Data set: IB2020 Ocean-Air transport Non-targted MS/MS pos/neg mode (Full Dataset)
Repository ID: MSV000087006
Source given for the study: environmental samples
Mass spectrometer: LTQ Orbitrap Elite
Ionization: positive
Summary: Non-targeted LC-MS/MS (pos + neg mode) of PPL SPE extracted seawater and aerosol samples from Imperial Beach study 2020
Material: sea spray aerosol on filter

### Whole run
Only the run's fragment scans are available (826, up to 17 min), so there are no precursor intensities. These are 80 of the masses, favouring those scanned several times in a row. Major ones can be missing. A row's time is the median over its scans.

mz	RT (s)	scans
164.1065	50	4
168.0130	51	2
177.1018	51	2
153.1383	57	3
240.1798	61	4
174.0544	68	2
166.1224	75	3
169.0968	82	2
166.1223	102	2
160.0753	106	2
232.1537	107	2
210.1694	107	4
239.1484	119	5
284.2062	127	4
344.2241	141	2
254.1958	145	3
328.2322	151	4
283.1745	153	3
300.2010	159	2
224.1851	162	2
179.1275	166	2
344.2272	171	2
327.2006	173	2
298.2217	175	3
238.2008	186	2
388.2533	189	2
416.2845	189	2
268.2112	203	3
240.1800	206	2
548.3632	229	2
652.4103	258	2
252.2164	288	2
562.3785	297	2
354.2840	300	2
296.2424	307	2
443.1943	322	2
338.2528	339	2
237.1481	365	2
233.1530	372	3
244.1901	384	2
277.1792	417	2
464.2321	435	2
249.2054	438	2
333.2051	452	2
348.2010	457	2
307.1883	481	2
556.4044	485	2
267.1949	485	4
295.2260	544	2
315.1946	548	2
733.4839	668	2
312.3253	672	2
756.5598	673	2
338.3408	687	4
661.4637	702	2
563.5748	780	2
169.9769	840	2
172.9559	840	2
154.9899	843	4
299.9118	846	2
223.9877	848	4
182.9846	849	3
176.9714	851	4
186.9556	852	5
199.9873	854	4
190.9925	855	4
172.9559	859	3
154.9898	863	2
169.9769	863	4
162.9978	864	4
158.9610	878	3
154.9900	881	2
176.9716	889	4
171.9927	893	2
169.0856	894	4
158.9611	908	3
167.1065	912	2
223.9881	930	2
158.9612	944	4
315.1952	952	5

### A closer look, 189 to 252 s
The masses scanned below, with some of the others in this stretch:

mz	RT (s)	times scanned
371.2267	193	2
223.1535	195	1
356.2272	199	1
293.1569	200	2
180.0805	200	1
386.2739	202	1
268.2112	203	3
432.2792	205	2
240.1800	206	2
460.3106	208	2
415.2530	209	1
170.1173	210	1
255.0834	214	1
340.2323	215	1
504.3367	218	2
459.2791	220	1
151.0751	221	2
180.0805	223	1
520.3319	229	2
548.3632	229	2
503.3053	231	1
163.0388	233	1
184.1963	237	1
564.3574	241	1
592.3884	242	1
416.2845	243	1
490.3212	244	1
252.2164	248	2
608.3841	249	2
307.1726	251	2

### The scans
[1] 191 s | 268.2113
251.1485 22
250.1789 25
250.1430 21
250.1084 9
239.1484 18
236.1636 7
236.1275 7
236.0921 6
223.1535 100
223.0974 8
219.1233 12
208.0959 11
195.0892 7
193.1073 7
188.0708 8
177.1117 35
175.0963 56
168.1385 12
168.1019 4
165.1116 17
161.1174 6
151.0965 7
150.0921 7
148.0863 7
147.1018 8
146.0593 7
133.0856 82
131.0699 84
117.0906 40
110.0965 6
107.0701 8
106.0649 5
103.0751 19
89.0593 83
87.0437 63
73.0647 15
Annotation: Ion C12H30NO5+, likely [M+NH4]+ of C12H26O5; structure open.
Peak formulas, by exact mass:
- m/z 223.1535 C10H23O5+
- m/z 168.1385 C10H18NO+
- m/z 165.1116 C7H17O4+
- m/z 151.0965 C6H15O4+
- m/z 147.1018 C7H15O3+
- m/z 133.0856 C6H13O3+
- m/z 131.0699 C6H11O3+
- m/z 117.0906 C6H13O2+
- m/z 107.0701 C4H11O3+
- m/z 103.0751 C5H11O2+
- m/z 89.0593 C4H9O2+
- m/z 87.0437 C4H7O2+
- m/z 73.0647 C4H9O+

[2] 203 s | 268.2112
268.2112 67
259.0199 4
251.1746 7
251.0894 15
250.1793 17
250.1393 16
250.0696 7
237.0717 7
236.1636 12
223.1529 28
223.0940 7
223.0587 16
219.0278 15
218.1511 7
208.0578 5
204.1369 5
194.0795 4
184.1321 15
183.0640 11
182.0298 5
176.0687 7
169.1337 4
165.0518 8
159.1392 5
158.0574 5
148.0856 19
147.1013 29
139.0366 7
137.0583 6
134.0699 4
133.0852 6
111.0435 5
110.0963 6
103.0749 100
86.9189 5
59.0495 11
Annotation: Ion C12H30NO5+, likely [M+NH4]+ of C12H26O5; structure open. Class: Organooxygen compounds. This scan alone may not settle the call.
Peak formulas, by exact mass:
- m/z 268.2112 C12H30NO5+ precursor
- m/z 223.1529 C10H23O5+
- m/z 184.1321 C10H18NO2+
- m/z 147.1013 C7H15O3+
- m/z 133.0852 C6H13O3+
- m/z 111.0435 C6H7O2+
- m/z 103.0749 C5H11O2+
- m/z 59.0495 C3H7O+

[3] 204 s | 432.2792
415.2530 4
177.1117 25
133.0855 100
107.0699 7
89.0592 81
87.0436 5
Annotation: Likely Nonaethylene glycol, OCCOCCOCCOCCOCCOCCOCCOCCOCCO (C18H38O10, [M+NH4]+). Class: Organooxygen compounds.
Peak formulas, by exact mass:
- m/z 415.2530 C18H39O10+
- m/z 177.1117 C8H17O4+
- m/z 133.0855 C6H13O3+
- m/z 107.0699 C4H11O3+
- m/z 89.0592 C4H9O2+
- m/z 87.0436 C4H7O2+
Chance of each structure for C18H38O10 [M+NH4]+:
- Nonaethylene glycol, OCCOCCOCCOCCOCCOCCOCCOCCOCCO (0.88)
- none of these (0.12)

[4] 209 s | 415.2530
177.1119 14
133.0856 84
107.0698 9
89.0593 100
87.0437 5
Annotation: Comes out with scan 3, and together they fit one molecule, C18H38O10, as [M+NH4]+ there and [M+H]+ here. [M+H]+ of C18H38O10; best candidate, uncertain: Nonaethylene glycol, OCCOCCOCCOCCOCCOCCOCCOCCOCCO.
Peak formulas, by exact mass:
- m/z 177.1119 C8H17O4+
- m/z 133.0856 C6H13O3+
- m/z 107.0698 C4H11O3+
- m/z 89.0593 C4H9O2+
- m/z 87.0437 C4H7O2+
Chance of each structure for C18H38O10 [M+H]+:
- Nonaethylene glycol, OCCOCCOCCOCCOCCOCCOCCOCCOCCO (0.59)
- none of these (0.41)

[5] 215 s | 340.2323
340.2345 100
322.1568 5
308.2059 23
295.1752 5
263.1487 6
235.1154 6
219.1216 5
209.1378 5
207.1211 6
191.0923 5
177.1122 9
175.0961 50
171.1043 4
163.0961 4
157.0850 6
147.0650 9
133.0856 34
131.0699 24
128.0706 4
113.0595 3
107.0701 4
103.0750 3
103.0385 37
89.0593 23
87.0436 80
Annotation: Precursor loses CH4O to 308.2059. Ranked ion formulas (unconfirmed): C15H34NO7+ 0.54. Under C15H34NO7+: fragments: 308.2059 C14H30NO6+, 295.1752 C13H27O7+, 263.1487 C12H23O6+, 209.1378 C9H21O5+, 177.1122 C8H17O4+, 175.0961 C8H15O4+, 163.0961 C7H15O4+, 157.0850 C8H13O3+, 147.0650 C6H11O4+, 133.0856 C6H13O3+, 131.0699 C6H11O3+, 113.0595 C6H9O2+, 107.0701 C4H11O3+, 103.0750 C5H11O2+, 103.0385 C4H7O3+, 89.0593 C4H9O2+, 87.0436 C4H7O2+. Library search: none.

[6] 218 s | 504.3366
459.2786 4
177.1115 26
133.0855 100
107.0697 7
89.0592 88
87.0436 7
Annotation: [M+NH4]+ of C22H46O11; best candidate, uncertain: CCOCCOCCOCCOCCOCCOCCOCCOCCOCCOCCO. Class: Organooxygen compounds.
Peak formulas, by exact mass:
- m/z 459.2786 C20H43O11+
- m/z 177.1115 C8H17O4+
- m/z 133.0855 C6H13O3+
- m/z 107.0697 C4H11O3+
- m/z 89.0592 C4H9O2+
- m/z 87.0436 C4H7O2+
Chance of each structure for C22H46O11 [M+NH4]+:
- CCOCCOCCOCCOCCOCCOCCOCCOCCOCCOCCO (0.64)
- OCCOCCOCCOCCOCCCCOCCOCCOCCOCCOCCO (0.03)
- none of these (0.33)

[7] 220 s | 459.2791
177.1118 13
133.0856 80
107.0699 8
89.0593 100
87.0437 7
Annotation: Likely decaethylene glycol, OCCOCCOCCOCCOCCOCCOCCOCCOCCOCCO (C20H42O11, [M+H]+). Class: Organooxygen compounds.
Peak formulas, by exact mass:
- m/z 177.1118 C8H17O4+
- m/z 133.0856 C6H13O3+
- m/z 107.0699 C4H11O3+
- m/z 89.0593 C4H9O2+
- m/z 87.0437 C4H7O2+
Chance of each structure for C20H42O11 [M+H]+:
- decaethylene glycol, OCCOCCOCCOCCOCCOCCOCCOCCOCCOCCO (0.72)
- none of these (0.28)

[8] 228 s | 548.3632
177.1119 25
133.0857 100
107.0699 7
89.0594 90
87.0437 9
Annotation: Ion C24H54NO12+, likely [M+NH4]+ of C24H50O12; structure open. Class: Organooxygen compounds.
Peak formulas, by exact mass:
- m/z 177.1119 C8H17O4+
- m/z 133.0857 C6H13O3+
- m/z 107.0699 C4H11O3+
- m/z 89.0594 C4H9O2+
- m/z 87.0437 C4H7O2+
Chance of each structure for C24H50O12 [M+NH4]+:
- CCOCCOCCOCCOCCOCCOCCOCCOCCOCCOCCOCCO (in silico) (0.13)
- none of these (0.87)

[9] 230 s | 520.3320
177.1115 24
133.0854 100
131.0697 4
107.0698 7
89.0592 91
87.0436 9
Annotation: Putatively undecaethylene glycol (C22H46O12, [M+NH4]+): OCCOCCOCCOCCOCCOCCOCCOCCOCCOCCOCCO.
Peak formulas, by exact mass:
- m/z 177.1115 C8H17O4+
- m/z 133.0854 C6H13O3+
- m/z 131.0697 C6H11O3+
- m/z 89.0592 C4H9O2+
- m/z 87.0436 C4H7O2+

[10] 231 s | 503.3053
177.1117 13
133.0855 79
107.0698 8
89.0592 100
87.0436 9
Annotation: Elutes with scan 9, and together they fit one molecule, C22H46O12, as [M+NH4]+ there and [M+H]+ here. undecaethylene glycol, C22H46O12, [M+H]+, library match (level 2). SMILES OCCOCCOCCOCCOCCOCCOCCOCCOCCOCCOCCO.
Peak formulas, by exact mass:
- m/z 177.1117 C8H17O4+
- m/z 133.0855 C6H13O3+
- m/z 107.0698 C4H11O3+
- m/z 89.0592 C4H9O2+
- m/z 87.0436 C4H7O2+

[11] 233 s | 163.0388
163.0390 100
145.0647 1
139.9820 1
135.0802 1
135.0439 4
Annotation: Ion C9H7O3+, likely [M+H]+ of C9H6O3; structure open.
Peak formulas, by exact mass:
- m/z 163.0390 C9H7O3+ precursor
- m/z 135.0439 C8H7O2+

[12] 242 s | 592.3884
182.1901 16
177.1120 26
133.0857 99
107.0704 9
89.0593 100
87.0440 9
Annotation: Ion C26H58NO13+, likely [M+NH4]+ of C26H54O13; structure open.
Peak formulas, by exact mass:
- m/z 182.1901 C12H24N+
- m/z 177.1120 C8H17O4+
- m/z 133.0857 C6H13O3+
- m/z 107.0704 C4H11O3+
- m/z 89.0593 C4H9O2+
- m/z 87.0440 C4H7O2+

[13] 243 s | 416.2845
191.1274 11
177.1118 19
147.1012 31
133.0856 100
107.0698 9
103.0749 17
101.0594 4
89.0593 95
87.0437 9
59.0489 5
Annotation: Ion C18H42NO9+, likely [M+NH4]+ of C18H38O9; structure open. Class: Organooxygen compounds.
Peak formulas, by exact mass:
- m/z 191.1274 C9H19O4+
- m/z 177.1118 C8H17O4+
- m/z 147.1012 C7H15O3+
- m/z 133.0856 C6H13O3+
- m/z 107.0698 C4H11O3+
- m/z 103.0749 C5H11O2+
- m/z 101.0594 C5H9O2+
- m/z 89.0593 C4H9O2+
- m/z 87.0437 C4H7O2+
- m/z 59.0489 C3H7O+
Chance of each structure for C18H38O9 [M+NH4]+:
- CC(O)COC(C)COCCOCCOCCOCCOCCOCCO (in silico) (0.13)
- COCCOCCOCCOCCOCCOCCOCCOCCCO (0.05)
- COCCOCCOCCOCCOCCOCCOCCOCCOC (0.05)
- CC(CO)OCC(C)OCCOCCOCCOCCOCCOCCO (in silico) (0.03)
- none of these (0.74)

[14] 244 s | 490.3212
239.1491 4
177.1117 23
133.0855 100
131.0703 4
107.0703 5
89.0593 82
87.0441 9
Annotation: Ion C21H48NO11+, likely [M+NH4]+ of C21H44O11; structure open. Class: Organooxygen compounds.
Peak formulas, by exact mass:
- m/z 239.1491 C10H23O6+
- m/z 177.1117 C8H17O4+
- m/z 133.0855 C6H13O3+
- m/z 131.0703 C6H11O3+
- m/z 107.0703 C4H11O3+
- m/z 89.0593 C4H9O2+
- m/z 87.0441 C4H7O2+

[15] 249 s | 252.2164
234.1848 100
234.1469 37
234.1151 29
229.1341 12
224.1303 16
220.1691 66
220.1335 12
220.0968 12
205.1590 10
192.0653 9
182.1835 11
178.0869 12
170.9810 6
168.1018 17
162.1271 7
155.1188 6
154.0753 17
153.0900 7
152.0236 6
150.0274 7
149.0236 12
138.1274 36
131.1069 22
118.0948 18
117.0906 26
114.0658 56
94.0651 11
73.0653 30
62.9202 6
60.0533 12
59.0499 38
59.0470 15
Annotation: Best ion formula, uncertain: C12H30NO4+. This scan alone may not settle the call.

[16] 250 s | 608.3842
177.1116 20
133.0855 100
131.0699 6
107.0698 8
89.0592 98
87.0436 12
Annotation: C26H54O14, [M+NH4]+: HO-PEG13-OH or an isomer (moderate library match). OCCOCCOCCOCCOCCOCCOCCOCCOCCOCCOCCOCCOCCO.
Peak formulas, by exact mass:
- m/z 177.1116 C8H17O4+
- m/z 133.0855 C6H13O3+
- m/z 89.0592 C4H9O2+
- m/z 87.0436 C4H7O2+

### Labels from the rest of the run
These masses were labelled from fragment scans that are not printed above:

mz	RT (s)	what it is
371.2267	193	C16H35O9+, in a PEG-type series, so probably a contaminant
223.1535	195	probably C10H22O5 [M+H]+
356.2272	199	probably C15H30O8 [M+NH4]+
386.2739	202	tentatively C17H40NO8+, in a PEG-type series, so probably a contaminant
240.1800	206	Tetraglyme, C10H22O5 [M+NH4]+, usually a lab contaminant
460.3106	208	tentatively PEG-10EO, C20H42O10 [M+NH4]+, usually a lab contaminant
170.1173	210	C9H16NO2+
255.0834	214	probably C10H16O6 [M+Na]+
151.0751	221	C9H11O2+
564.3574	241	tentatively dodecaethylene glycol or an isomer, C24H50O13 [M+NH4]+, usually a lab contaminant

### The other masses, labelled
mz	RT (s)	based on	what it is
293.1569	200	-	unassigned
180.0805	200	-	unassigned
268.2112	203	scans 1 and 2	probably C12H26O5 [M+NH4]+
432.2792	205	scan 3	likely Nonaethylene glycol, C18H38O10 [M+NH4]+, usually a lab contaminant
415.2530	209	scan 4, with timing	probably [M+H]+ of the molecule that gives 432.2792 (likely Nonaethylene glycol), usually a lab contaminant
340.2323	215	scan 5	unassigned
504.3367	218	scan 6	tentatively CCOCCOCCOCCOCCOCCOCCOCCOCCOCCOCCO, C22H46O11 [M+NH4]+, usually a lab contaminant
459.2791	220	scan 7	likely decaethylene glycol, C20H42O11 [M+H]+, usually a lab contaminant
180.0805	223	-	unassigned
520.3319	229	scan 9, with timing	probably [M+NH4]+ of the molecule that gives 503.3053 (putatively undecaethylene glycol), usually a lab contaminant
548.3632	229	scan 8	probably C24H50O12 [M+NH4]+, in a PEG-type series, so probably a contaminant
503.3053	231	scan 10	putatively undecaethylene glycol, C22H46O12 [M+H]+, usually a lab contaminant
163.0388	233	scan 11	probably C9H6O3 [M+H]+
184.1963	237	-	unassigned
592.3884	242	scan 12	probably C26H54O13 [M+NH4]+, in a PEG-type series, so probably a contaminant
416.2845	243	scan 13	probably C18H38O9 [M+NH4]+
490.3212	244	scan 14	probably C21H44O11 [M+NH4]+
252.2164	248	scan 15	tentatively C12H30NO4+
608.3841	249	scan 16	tentatively HO-PEG13-OH or an isomer, C26H54O14 [M+NH4]+, usually a lab contaminant
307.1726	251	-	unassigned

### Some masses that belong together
- At 205 s, 2 masses probably come from one molecule, likely Nonaethylene glycol (C18H38O10), usually a lab contaminant: 432.2792 [M+NH4]+ and 415.2530 [M+H]+.
- At 231 s, 2 masses probably come from one molecule, putatively undecaethylene glycol (C22H46O12), usually a lab contaminant: 503.3053 [M+H]+ and 520.3319 [M+NH4]+.